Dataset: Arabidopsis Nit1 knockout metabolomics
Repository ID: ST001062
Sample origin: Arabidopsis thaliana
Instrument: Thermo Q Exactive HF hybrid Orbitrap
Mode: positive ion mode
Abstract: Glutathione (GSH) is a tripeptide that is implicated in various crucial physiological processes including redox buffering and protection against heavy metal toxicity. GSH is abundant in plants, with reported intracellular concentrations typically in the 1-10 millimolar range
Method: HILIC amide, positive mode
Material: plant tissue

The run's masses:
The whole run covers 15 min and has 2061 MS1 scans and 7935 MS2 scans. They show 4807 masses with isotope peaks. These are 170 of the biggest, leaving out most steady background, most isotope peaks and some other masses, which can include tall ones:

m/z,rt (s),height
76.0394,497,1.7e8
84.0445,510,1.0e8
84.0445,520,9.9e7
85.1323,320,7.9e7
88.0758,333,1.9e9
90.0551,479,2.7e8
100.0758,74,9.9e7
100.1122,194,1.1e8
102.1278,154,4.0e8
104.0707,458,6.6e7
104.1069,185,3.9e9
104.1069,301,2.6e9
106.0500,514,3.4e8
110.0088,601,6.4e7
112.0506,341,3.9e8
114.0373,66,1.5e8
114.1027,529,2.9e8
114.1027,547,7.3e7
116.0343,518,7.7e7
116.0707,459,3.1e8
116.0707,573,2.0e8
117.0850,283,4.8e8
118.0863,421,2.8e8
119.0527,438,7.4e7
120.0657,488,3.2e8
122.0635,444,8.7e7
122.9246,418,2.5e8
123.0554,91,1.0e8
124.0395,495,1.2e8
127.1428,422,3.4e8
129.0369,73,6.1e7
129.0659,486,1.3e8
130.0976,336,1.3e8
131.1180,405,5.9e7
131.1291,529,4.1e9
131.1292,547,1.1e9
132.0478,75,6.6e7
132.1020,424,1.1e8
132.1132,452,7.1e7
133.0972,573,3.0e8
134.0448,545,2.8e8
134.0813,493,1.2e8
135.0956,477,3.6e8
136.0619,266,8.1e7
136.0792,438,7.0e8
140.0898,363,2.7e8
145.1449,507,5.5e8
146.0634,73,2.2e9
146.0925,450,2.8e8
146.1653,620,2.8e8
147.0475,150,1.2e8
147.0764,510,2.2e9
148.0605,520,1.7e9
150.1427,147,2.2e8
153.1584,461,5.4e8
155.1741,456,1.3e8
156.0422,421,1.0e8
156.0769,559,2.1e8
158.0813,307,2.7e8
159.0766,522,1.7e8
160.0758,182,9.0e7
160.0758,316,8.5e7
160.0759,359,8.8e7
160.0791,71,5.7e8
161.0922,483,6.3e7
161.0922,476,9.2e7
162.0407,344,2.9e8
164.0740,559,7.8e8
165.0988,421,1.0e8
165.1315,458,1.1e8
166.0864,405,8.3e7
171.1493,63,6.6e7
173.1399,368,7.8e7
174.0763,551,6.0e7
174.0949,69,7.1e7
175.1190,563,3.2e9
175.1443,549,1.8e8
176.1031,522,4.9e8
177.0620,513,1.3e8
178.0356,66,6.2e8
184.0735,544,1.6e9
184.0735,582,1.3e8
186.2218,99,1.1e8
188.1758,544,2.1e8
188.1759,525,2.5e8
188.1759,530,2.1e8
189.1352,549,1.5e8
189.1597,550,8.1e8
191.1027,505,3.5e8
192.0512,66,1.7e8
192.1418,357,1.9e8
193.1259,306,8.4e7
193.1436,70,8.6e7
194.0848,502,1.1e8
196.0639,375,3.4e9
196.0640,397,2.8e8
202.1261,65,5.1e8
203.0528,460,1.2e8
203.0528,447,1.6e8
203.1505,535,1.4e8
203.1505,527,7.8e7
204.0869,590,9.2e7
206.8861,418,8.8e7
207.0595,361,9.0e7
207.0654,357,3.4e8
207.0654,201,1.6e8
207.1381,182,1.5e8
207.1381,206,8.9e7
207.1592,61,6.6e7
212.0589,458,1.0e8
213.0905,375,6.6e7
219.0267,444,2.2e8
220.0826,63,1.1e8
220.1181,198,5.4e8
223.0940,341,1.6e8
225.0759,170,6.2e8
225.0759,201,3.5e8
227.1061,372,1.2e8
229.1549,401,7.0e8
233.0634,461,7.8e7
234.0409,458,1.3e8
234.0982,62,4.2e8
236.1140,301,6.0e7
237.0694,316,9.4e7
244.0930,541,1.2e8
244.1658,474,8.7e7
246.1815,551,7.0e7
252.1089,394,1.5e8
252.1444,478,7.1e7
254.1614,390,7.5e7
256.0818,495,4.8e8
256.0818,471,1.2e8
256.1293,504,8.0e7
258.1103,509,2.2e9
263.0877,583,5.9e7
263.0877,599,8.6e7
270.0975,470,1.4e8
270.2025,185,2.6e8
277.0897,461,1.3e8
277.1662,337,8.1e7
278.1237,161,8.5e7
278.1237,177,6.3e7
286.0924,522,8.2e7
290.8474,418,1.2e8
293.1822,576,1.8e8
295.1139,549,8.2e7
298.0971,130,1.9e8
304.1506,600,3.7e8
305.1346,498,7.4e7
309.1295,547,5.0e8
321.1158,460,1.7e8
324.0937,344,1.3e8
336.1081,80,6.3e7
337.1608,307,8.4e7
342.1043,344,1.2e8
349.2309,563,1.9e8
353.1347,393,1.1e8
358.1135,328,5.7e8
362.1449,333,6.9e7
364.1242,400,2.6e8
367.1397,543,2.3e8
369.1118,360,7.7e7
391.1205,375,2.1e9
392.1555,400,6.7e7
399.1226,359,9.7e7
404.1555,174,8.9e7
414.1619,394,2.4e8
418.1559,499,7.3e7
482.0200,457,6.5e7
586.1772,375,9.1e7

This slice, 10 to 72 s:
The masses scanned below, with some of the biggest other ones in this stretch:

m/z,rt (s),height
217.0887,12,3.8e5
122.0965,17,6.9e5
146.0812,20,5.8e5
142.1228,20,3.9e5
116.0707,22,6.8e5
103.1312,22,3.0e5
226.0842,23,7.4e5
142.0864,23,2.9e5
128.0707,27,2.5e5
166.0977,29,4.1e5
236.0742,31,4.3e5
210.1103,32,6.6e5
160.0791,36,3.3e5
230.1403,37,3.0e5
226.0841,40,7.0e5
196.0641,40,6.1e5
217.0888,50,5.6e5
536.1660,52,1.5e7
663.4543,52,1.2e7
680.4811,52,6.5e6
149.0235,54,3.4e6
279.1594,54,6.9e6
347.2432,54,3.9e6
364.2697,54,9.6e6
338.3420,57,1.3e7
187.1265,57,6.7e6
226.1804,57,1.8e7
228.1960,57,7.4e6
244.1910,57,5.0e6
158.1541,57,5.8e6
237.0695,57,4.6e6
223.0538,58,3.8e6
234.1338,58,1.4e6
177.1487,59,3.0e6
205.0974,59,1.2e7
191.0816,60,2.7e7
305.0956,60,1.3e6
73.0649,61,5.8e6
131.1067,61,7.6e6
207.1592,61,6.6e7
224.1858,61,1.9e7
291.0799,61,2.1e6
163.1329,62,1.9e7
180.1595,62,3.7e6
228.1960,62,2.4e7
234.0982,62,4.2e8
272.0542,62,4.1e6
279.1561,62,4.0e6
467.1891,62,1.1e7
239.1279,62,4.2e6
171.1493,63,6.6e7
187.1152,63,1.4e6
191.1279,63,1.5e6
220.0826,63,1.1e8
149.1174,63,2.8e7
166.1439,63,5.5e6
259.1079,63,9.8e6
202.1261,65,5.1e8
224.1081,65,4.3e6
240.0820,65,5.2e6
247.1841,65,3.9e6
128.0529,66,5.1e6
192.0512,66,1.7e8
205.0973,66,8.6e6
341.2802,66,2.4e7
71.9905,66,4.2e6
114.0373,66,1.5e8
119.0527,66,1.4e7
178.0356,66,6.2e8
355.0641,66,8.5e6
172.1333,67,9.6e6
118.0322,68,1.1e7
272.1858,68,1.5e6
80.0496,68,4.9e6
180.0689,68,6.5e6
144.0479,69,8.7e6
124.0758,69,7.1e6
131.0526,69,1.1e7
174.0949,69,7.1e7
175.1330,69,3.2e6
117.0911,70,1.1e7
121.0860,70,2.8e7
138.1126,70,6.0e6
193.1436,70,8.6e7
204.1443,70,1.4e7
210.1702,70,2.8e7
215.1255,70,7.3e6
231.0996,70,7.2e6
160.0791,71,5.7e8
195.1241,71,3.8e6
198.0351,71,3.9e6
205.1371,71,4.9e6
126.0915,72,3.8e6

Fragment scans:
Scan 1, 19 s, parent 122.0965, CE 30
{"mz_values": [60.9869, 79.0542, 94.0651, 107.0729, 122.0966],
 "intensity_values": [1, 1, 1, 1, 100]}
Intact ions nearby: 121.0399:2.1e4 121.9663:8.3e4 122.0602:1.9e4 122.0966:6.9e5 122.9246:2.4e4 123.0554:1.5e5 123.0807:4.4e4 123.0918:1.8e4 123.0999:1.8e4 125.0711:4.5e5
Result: Likely formula C8H11N ([M+H]+, ion C8H12N+).
Possible structures for C8H11N [M+H]+ (probability): 0.34 5-Ethyl-2-methylpyridine, CCc1ccc(C)nc1 | 0.09 3,5-Xylidine, Cc1cc(C)cc(N)c1 | 0.06 2,4,6-Trimethylpyridine, Cc1cc(C)nc(C)c1 | 0.51 not listed
Peaks: 122.0966 C8H12N+ (precursor) | 107.0729 C7H9N+• | 94.0651 C6H8N+ | 79.0542 C6H7+

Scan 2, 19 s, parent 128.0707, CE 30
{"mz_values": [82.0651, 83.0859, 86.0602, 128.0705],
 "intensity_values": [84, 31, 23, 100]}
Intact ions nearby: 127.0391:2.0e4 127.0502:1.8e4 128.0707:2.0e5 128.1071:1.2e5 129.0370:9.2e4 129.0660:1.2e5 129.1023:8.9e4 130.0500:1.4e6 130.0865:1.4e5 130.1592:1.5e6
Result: Likely formula C6H9NO2 ([M+H]+, ion C6H10NO2+). Class: Carboxylic acids and derivatives.
Possible structures for C6H9NO2 [M+H]+ (probability): 0.07 2,3,4,5-tetrahydropyridine-2-carboxylic acid, O=C(O)C1CCCC=N1 | 0.04 4-Methylene-proline, C=C1CNC(C(=O)O)C1 | 0.89 not listed
Peaks: 128.0705 C6H10NO2+ (precursor) | 86.0602 C4H8NO+ | 82.0651 C5H8N+

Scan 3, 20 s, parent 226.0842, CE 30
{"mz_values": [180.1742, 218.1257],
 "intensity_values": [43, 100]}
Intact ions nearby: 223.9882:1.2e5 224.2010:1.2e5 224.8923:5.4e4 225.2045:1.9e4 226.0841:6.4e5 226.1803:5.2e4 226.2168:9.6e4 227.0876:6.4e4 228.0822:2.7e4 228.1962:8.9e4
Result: The ion is C9H17KNO3+. Another ion of the same compound would help confirm this.

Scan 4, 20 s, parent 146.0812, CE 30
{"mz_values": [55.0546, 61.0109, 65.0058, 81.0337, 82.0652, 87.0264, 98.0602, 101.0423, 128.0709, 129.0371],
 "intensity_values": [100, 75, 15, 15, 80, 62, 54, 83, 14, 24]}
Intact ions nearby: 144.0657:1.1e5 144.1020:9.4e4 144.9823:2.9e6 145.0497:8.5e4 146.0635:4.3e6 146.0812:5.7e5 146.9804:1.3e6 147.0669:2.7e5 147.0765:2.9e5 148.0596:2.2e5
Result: Tentatively N-Isobutyrylglycine, CC(C)C(=O)NCC(=O)O or a related isomer (C6H11NO3, [M+H]+). The spectrum may be mixed.

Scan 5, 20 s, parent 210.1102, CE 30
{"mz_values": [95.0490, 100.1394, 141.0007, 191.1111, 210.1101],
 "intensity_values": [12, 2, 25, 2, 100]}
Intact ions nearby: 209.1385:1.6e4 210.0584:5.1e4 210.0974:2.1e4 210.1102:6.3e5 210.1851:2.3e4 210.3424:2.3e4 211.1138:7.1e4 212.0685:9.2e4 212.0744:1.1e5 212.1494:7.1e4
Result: The ion is C9H17NNaO3+. Another ion of the same compound would help confirm this.

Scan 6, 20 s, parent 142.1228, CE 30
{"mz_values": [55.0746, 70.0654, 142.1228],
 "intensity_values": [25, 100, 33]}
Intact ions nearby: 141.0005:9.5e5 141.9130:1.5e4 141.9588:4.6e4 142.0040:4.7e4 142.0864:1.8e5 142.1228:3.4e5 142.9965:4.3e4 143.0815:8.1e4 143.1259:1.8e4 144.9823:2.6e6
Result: The ion is C8H16NO+. This scan alone may not settle the call.
Peaks: 142.1228 C8H16NO+ (precursor) | 70.0654 C4H8N+

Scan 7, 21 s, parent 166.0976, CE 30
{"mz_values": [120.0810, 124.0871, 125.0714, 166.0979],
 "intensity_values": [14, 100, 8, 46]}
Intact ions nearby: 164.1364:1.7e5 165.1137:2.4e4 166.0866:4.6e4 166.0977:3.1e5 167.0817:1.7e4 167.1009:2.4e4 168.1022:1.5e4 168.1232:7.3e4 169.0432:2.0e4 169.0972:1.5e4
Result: Likely formula C8H11N3O ([M+H]+, ion C8H12N3O+).
Peaks: 166.0979 C8H12N3O+ (precursor) | 125.0714 C6H9N2O+ | 124.0871 C6H10N3+

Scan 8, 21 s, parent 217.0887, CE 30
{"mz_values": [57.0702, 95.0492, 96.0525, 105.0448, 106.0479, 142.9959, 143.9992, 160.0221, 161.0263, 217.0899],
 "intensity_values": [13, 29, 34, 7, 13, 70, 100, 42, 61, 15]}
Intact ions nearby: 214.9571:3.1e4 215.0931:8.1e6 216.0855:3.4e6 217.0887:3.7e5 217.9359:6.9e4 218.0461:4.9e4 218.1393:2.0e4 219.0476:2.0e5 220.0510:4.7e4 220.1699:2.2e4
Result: Likely magnesium adduct ion: MgC4H16N3O4Na+.

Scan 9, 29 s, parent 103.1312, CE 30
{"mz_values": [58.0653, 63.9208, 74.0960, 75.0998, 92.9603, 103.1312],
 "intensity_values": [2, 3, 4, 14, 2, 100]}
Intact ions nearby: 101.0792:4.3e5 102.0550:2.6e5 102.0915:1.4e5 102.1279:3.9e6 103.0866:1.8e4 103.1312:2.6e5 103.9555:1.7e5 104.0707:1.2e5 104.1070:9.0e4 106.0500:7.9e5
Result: The ion is C6H16N+. What was isolated is the M+1 isotope of that ion.

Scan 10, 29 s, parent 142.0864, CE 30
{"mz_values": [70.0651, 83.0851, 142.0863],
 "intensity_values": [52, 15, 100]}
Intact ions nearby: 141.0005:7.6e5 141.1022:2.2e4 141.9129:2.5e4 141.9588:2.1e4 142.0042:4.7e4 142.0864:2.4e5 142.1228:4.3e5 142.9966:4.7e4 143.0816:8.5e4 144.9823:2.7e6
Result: Likely formula C7H11NO2 ([M+H]+, ion C7H12NO2+). The spectrum may be mixed.
Peaks: 142.0863 C7H12NO2+ (precursor) | 83.0851 C6H11+ | 70.0651 C4H8N+

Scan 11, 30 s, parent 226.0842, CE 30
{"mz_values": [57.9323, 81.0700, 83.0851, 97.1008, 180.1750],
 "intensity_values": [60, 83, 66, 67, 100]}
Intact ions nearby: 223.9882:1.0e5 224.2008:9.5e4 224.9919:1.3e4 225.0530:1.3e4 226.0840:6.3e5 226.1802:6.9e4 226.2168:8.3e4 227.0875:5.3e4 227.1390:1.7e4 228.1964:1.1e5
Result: Likely formula C9H17NO3 ([M+K]+, ion C9H17KNO3+). Class: Fatty Acyls. Another ion of the same compound would help confirm this.
Peaks: 97.1008 C7H13+ | 83.0851 C6H11+ | 81.0700 C6H9+

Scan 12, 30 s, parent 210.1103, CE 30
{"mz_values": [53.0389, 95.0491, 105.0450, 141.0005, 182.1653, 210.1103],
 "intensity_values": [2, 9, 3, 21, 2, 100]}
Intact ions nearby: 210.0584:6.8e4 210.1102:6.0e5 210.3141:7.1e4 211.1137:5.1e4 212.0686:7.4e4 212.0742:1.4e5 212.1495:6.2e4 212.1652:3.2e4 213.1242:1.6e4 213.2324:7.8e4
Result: The ion is C9H17NNaO3+. Another ion of the same compound would help confirm this.

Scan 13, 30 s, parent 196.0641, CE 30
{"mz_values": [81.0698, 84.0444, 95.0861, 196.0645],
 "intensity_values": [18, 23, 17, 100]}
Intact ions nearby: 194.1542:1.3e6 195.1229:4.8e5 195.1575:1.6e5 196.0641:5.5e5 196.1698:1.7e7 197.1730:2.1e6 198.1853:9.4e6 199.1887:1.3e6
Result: Likely MES, O=S(=O)(O)CCN1CCOCC1 (C6H13NO4S, [M+H]+). This scan alone may not settle the call. The spectrum may be mixed.
Possible structures for C6H13NO4S [M+H]+ (probability): 0.88 MES, O=S(=O)(O)CCN1CCOCC1 | 0.12 not listed
Peaks: 196.0645 C6H14NO4S+ (precursor) | 84.0444 C4H6NO+ | 81.0698 C6H9+

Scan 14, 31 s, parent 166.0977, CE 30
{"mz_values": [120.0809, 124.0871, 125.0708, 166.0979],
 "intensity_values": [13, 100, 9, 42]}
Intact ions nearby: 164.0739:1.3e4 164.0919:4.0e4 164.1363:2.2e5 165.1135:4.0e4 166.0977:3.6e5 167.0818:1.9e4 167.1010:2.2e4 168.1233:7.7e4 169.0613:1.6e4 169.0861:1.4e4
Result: Likely formula C8H11N3O ([M+H]+, ion C8H12N3O+).
Peaks: 166.0979 C8H12N3O+ (precursor) | 125.0708 C6H9N2O+ | 124.0871 C6H10N3+

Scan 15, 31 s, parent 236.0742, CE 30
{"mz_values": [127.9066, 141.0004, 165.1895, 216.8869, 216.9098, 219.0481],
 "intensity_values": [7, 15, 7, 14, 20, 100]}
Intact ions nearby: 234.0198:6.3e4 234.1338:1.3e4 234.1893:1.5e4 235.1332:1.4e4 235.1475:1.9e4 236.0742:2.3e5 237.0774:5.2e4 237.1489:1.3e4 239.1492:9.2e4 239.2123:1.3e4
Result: Likely Diphenylsulfone, O=S(=O)(c1ccccc1)c1ccccc1 (C12H10O2S, [M+NH4]+).
Possible structures for C12H10O2S [M+NH4]+ (probability): 0.78 Diphenylsulfone, O=S(=O)(c1ccccc1)c1ccccc1 | 0.22 not listed
Peaks: 219.0481 C12H11O2S+ | 141.0004 C6H5O2S+ (piece *S(=O)(=O)c1ccccc1)

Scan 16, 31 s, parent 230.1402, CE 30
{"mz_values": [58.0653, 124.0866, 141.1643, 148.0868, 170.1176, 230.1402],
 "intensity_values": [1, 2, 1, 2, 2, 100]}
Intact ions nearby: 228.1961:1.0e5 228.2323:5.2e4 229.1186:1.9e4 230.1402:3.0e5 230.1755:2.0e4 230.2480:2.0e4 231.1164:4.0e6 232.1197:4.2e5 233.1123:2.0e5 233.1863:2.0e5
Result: Tentative composition C12H16N5+. This scan alone may not settle the call.
Peaks: 230.1402 C12H16N5+ (precursor) | 148.0868 C8H10N3+ | 124.0866 C6H10N3+ | 58.0653 C3H8N+

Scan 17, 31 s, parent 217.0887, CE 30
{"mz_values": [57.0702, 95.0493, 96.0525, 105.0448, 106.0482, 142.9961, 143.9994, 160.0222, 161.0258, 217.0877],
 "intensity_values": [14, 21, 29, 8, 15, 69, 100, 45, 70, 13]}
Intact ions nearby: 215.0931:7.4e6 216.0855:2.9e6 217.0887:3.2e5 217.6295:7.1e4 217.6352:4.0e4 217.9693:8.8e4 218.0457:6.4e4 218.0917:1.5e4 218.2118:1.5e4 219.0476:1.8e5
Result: Likely magnesium adduct ion: MgC4H16N3O4Na+.

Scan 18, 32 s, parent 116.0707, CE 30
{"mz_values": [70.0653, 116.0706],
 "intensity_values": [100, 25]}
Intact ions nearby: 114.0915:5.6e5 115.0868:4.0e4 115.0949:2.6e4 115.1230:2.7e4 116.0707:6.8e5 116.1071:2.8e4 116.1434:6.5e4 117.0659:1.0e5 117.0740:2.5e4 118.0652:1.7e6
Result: Likely Proline, O=C(O)C1CCCN1 or a close isomer (C5H9NO2, [M+H]+). Class: Carboxylic acids and derivatives.
Possible structures for C5H9NO2 [M+H]+ (probability): 0.43 Proline, O=C(O)C1CCCN1 | 0.03 2-(prop-1-enylamino)acetic acid, CC=CNCC(=O)O | 0.54 not listed
Peaks: 116.0706 C5H10NO2+ (precursor) | 70.0653 C4H8N+

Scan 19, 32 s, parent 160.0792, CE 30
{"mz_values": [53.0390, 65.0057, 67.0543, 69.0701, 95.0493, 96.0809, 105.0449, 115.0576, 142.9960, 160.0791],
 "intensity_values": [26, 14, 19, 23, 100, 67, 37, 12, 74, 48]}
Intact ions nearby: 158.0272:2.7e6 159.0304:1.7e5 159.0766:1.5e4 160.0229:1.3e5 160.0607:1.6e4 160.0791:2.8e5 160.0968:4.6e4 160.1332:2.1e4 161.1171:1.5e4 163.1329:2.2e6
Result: Tentatively 6-methylsulfinylhexanenitrile, C[S+]([O-])CCCCCC#N or a related isomer (C7H13NOS, [M+H]+).
Possible structures for C7H13NOS [M+H]+ (probability): 0.37 6-methylsulfinylhexanenitrile, C[S+]([O-])CCCCCC#N | 0.07 6-(methylthio)hexanenitrile oxide, CSCCCCCC#[N+][O-] | 0.56 not listed
Peaks: 160.0791 C7H14NOS+ (precursor) | 115.0576 C6H11S+ | 96.0809 C6H10N+ | 95.0493 C6H7O+ | 69.0701 C5H9+ | 67.0543 C5H7+ | 65.0057 CH5OS+ | 53.0390 C4H5+

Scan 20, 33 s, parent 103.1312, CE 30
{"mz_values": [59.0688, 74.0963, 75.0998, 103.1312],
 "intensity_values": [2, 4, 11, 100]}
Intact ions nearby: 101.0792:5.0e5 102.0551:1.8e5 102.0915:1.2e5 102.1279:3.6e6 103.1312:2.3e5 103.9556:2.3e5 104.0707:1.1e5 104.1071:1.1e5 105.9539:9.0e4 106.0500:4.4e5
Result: The ion is C6H16N+. What was isolated is the M+1 isotope of that ion.

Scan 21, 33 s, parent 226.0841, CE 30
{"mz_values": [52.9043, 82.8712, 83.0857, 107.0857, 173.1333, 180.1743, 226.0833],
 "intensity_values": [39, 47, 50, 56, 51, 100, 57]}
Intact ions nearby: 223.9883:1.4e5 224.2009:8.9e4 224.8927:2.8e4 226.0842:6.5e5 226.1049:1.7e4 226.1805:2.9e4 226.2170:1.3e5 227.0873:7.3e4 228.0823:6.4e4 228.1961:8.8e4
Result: The ion is C9H17KNO3+. Another ion of the same compound would help confirm this.

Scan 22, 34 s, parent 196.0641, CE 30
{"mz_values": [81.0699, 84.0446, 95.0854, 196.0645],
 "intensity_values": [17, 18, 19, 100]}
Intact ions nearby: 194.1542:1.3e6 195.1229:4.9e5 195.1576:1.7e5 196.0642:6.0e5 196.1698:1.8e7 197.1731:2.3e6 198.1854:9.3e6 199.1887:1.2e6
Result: Tentative composition C6H14NO4S+. This scan alone may not settle the call. The spectrum may be mixed.
Peaks: 196.0645 C6H14NO4S+ (precursor) | 84.0446 C4H6NO+ | 81.0699 C6H9+

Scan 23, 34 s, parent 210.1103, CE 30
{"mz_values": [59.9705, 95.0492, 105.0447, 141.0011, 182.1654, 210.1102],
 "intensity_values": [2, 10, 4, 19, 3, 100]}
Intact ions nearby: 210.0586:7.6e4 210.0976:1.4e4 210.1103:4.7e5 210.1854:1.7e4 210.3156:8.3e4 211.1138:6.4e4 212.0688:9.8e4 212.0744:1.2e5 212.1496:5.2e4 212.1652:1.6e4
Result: The ion is C9H17NNaO3+. Another ion of the same compound would help confirm this.

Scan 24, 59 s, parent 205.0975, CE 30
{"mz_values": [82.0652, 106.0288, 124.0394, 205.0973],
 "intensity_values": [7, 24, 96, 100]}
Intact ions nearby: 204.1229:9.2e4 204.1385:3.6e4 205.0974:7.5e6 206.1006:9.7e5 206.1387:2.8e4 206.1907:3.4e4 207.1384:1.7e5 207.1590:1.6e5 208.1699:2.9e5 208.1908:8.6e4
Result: Likely formula C11H12N2O2 ([M+H]+, ion C11H13N2O2+). Class: Pyridines and derivatives.
Possible structures for C11H12N2O2 [M+H]+ (probability): 0.11 N#CCCCCOC(=O)c1cccnc1 (in silico) | 0.89 not listed
Peaks: 205.0973 C11H13N2O2+ (precursor) | 124.0394 C6H6NO2+ | 106.0288 C6H4NO+ | 82.0652 C5H8N+

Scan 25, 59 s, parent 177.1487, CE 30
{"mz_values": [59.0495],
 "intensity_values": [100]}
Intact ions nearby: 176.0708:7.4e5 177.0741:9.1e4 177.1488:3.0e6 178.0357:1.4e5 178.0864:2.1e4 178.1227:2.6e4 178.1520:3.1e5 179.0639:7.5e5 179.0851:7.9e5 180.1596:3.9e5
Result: Likely formula C9H20O3 ([M+H]+, ion C9H21O3+). Class: Organooxygen compounds.
Peaks: 59.0495 C3H7O+

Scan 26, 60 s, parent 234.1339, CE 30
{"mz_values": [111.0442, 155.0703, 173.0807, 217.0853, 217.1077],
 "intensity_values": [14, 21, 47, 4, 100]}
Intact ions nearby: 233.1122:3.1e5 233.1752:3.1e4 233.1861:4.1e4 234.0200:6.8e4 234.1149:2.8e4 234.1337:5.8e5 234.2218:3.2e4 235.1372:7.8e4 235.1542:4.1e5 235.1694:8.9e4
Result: Likely Lactone G (AA-DEG), O=C1CCCCC(=O)OCCOCCO1 (C10H16O5, [M+NH4]+).
Possible structures for C10H16O5 [M+NH4]+ (probability): 0.84 Lactone G (AA-DEG), O=C1CCCCC(=O)OCCOCCO1 | 0.16 not listed
Peaks: 217.1077 C10H17O5+ | 173.0807 C8H13O4+ | 155.0703 C8H11O3+ | 111.0442 C6H7O2+

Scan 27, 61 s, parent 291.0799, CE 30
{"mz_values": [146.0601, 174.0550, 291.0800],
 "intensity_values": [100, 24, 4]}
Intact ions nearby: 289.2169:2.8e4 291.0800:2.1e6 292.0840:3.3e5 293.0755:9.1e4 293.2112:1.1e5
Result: Likely formula C14H14N2O3S ([M+H]+, ion C14H15N2O3S+).
Peaks: 291.0800 C14H15N2O3S+ (precursor) | 174.0550 C10H8NO2+ | 146.0601 C9H8NO+

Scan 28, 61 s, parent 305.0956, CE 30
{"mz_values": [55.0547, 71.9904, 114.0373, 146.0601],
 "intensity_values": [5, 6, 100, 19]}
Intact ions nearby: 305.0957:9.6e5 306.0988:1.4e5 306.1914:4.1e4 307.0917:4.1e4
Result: Likely formula C15H16N2O3S ([M+H]+, ion C15H17N2O3S+).
Possible structures for C15H16N2O3S [M+H]+ (probability): 0.15 O=C(Cc1c[nH]c2ccc(O)cc12)OCCCCN=C=S (in silico) | 0.85 not listed
Peaks: 146.0601 C9H8NO+ | 114.0373 C5H8NS+ | 71.9904 C2H2NS+ | 55.0547 C4H7+

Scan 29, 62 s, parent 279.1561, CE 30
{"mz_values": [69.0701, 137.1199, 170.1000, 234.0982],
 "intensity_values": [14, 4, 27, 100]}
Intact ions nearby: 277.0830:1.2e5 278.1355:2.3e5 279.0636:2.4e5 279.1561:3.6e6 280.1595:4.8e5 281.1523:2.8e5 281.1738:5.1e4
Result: Formula C12H26N2OS2 ([M+H]+), rings plus double bonds: 1. No structure assigned.
Peaks: 234.0982 C10H20NOS2+ | 170.1000 C9H16NS+ | 69.0701 C5H9+

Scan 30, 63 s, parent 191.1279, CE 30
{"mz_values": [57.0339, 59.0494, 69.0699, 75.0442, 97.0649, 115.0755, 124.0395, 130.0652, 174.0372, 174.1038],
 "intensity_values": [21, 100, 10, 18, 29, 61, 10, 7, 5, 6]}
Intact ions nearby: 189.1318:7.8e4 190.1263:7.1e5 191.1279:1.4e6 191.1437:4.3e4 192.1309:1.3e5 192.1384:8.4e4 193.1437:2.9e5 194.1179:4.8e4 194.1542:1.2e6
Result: Likely formula C9H18O4 ([M+H]+, ion C9H19O4+).
Peaks: 115.0755 C6H11O2+ | 97.0649 C6H9O+ | 75.0442 C3H7O2+ | 69.0699 C5H9+ | 59.0494 C3H7O+ | 57.0339 C3H5O+

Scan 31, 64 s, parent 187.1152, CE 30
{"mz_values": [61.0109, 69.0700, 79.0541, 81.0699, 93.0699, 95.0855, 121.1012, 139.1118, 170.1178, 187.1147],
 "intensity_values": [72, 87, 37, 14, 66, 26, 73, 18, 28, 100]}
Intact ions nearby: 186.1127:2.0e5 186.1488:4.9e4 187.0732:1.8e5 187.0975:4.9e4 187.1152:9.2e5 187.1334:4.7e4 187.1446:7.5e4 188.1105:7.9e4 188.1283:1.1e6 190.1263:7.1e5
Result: The ion is C10H19OS+.
Peaks: 187.1147 C10H19OS+ (precursor) | 139.1118 C9H15O+ | 121.1012 C9H13+ | 95.0855 C7H11+ | 93.0699 C7H9+ | 81.0699 C6H9+ | 79.0541 C6H7+ | 69.0700 C5H9+ | 61.0109 C2H5S+

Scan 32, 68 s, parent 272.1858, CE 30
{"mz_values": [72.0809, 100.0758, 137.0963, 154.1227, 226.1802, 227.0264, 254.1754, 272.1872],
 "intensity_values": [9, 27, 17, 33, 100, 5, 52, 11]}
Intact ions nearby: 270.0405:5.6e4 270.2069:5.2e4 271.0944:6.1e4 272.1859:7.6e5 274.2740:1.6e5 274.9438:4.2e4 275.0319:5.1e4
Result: Likely formula C14H25NO4 ([M+H]+, ion C14H26NO4+).
Peaks: 272.1872 C14H26NO4+ (precursor) | 254.1754 C14H24NO3+ | 226.1802 C13H24NO2+ | 154.1227 C9H16NO+ | 137.0963 C9H13O+ | 100.0758 C5H10NO+ | 72.0809 C4H10N+

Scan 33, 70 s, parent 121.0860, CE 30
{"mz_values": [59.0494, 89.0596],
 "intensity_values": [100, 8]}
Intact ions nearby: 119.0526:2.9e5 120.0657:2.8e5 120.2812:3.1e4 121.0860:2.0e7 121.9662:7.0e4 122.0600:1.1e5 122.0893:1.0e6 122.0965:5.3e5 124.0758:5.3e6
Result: Likely formula C5H12O3 ([M+H]+, ion C5H13O3+).
Possible structures for C5H12O3 [M+H]+ (probability): 0.46 2-(2-Methoxyethoxy)ethanol, COCCOCCO | 0.54 not listed
Peaks: 89.0596 C4H9O2+ | 59.0494 C3H7O+

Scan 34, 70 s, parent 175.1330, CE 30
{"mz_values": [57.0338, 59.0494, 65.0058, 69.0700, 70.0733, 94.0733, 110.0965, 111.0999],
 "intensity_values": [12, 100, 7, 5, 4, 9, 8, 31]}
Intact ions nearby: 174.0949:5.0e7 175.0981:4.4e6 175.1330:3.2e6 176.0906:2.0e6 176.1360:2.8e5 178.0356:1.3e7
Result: Likely formula C9H18O3 ([M+H]+, ion C9H19O3+).
Peaks: 69.0700 C5H9+ | 59.0494 C3H7O+ | 57.0338 C3H5O+

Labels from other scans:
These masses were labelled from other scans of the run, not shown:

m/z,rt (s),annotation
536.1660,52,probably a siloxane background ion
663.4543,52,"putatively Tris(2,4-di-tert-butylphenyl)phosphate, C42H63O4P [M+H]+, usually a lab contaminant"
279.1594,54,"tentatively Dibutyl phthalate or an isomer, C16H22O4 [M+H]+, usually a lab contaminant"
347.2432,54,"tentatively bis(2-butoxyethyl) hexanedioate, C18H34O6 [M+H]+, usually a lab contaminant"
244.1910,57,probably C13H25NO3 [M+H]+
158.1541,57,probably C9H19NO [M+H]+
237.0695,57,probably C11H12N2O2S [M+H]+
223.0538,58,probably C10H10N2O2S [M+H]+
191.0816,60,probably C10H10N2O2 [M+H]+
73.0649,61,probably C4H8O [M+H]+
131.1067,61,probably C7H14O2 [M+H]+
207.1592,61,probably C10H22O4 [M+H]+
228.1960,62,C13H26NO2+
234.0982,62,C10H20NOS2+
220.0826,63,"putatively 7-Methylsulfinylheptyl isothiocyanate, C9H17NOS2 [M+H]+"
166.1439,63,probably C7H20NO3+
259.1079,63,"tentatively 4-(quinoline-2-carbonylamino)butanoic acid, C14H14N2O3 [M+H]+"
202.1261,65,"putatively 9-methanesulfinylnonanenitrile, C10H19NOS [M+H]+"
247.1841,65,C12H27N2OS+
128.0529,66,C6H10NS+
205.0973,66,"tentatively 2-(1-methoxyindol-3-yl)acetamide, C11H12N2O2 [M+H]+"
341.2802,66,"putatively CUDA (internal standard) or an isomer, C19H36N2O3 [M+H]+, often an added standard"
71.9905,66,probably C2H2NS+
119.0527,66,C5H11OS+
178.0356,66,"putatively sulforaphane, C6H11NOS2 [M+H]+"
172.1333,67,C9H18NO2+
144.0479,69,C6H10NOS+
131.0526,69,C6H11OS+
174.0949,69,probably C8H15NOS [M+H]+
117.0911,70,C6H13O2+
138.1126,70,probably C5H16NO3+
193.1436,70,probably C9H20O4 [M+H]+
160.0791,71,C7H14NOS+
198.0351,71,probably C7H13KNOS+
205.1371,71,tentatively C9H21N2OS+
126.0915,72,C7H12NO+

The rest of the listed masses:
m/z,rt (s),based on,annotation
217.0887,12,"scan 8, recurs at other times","probably a magnesium adduct ion (perhaps background, or a peak's tail)"
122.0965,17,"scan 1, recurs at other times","probably C8H11N [M+H]+ (perhaps background, or a peak's tail)"
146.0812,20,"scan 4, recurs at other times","tentatively N-Isobutyrylglycine or an isomer, C6H11NO3 [M+H]+ (the spectrum may be mixed) (perhaps background, or a peak's tail)"
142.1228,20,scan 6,probably C8H16NO+
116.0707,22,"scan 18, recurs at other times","likely Proline or an isomer, C5H9NO2 [M+H]+ (perhaps background, or a peak's tail)"
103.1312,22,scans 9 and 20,perhaps an isotope peak of C6H16N+
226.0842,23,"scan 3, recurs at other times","probably C9H17KNO3+ (perhaps background, or a peak's tail)"
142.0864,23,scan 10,probably C7H11NO2 [M+H]+ (the spectrum may be mixed)
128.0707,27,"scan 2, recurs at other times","probably C6H9NO2 [M+H]+ (perhaps background, or a peak's tail)"
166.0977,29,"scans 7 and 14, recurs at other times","probably C8H11N3O [M+H]+ (perhaps background, or a peak's tail)"
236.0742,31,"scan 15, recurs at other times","likely Diphenylsulfone, C12H10O2S [M+NH4]+, usually a lab contaminant (perhaps background, or a peak's tail)"
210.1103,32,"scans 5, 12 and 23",probably C9H17NNaO3+
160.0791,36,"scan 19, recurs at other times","tentatively 6-methylsulfinylhexanenitrile or an isomer, C7H13NOS [M+H]+ (perhaps background, or a peak's tail)"
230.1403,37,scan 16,tentatively C12H16N5+
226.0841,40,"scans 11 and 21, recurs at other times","probably C9H17NO3 [M+K]+ (perhaps background, or a peak's tail)"
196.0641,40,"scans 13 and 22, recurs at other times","likely MES, C6H13NO4S [M+H]+ (the spectrum may be mixed), usually a lab contaminant (perhaps background, or a peak's tail)"
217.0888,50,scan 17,probably a magnesium adduct ion
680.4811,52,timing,"probably [M+NH4]+ of the molecule that gives 663.4543 (putatively Tris(2,4-di-tert-butylphenyl)phosphate), usually a lab contaminant"
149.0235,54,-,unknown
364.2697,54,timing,"probably [M+NH4]+ of the molecule that gives 347.2432 (tentatively bis(2-butoxyethyl) hexanedioate), usually a lab contaminant"
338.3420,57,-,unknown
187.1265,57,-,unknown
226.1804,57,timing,probably [M+H-H2O]+ of the molecule that gives 244.1910 (C13H25NO3)
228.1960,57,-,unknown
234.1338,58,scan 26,"likely Lactone G (AA-DEG), C10H16O5 [M+NH4]+, usually a lab contaminant"
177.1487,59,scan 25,probably C9H20O3 [M+H]+
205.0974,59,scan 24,probably C11H12N2O2 [M+H]+
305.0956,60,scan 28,probably C15H16N2O3S [M+H]+
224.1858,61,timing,probably [M+NH4]+ of the molecule that gives 207.1592 (C10H22O4)
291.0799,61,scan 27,probably C14H14N2O3S [M+H]+
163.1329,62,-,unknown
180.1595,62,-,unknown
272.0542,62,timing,probably [M+K]+ of the molecule that gives 234.0982 (C10H19NOS2)
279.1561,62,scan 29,probably C12H26N2OS2 [M+H]+
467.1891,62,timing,probably [2M+H]+ of the molecule that gives 234.0982 (C10H19NOS2)
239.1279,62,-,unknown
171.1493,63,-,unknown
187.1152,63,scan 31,C10H19OS+
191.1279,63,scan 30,probably C9H18O4 [M+H]+
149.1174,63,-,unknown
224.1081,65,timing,probably [M+Na]+ of the molecule that gives 202.1261 (putatively 9-methanesulfinylnonanenitrile)
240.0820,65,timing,probably [M+K]+ of the molecule that gives 202.1261 (putatively 9-methanesulfinylnonanenitrile)
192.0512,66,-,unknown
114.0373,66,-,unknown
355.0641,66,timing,probably [2M+H]+ of the molecule that gives 178.0356 (putatively sulforaphane)
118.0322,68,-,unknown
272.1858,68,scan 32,probably C14H25NO4 [M+H]+
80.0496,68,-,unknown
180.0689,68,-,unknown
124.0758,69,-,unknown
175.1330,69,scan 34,probably C9H18O3 [M+H]+
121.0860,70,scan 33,probably C5H12O3 [M+H]+
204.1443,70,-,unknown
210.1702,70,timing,probably [M+NH4]+ of the molecule that gives 193.1436 (C9H20O4)
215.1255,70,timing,probably [M+Na]+ of the molecule that gives 193.1436 (C9H20O4)
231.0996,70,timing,probably [M+K]+ of the molecule that gives 193.1436 (C9H20O4)
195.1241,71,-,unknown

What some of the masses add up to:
- At 52 s, 2 masses probably come from one molecule, putatively Tris(2,4-di-tert-butylphenyl)phosphate (C42H63O4P), usually a lab contaminant: 663.4543 [M+H]+ and 680.4811 [M+NH4]+.
- At 54 s, 2 masses probably come from one molecule, tentatively bis(2-butoxyethyl) hexanedioate (C18H34O6), usually a lab contaminant: 347.2432 [M+H]+ and 364.2697 [M+NH4]+.
- At 57 s, 2 masses probably come from one molecule, C13H25NO3: 244.1910 [M+H]+ and 226.1804 [M+H-H2O]+.
- At 61 s, 2 masses probably come from one molecule, C10H22O4: 207.1592 [M+H]+ and 224.1858 [M+NH4]+.
- At 62 s, 3 masses probably come from one molecule, C10H19NOS2: 234.0982 [M+H]+, 272.0542 [M+K]+ and 467.1891 [2M+H]+.
- At 65 s, 3 masses probably come from one molecule, putatively 9-methanesulfinylnonanenitrile (C10H19NOS): 202.1261 [M+H]+, 224.1081 [M+Na]+ and 240.0820 [M+K]+.
- At 66 s, 2 masses probably come from one molecule, putatively sulforaphane (C6H11NOS2): 178.0356 [M+H]+ and 355.0641 [2M+H]+.
- At 70 s, 4 masses probably come from one molecule, C9H20O4: 193.1436 [M+H]+, 215.1255 [M+Na]+, 210.1702 [M+NH4]+ and 231.0996 [M+K]+.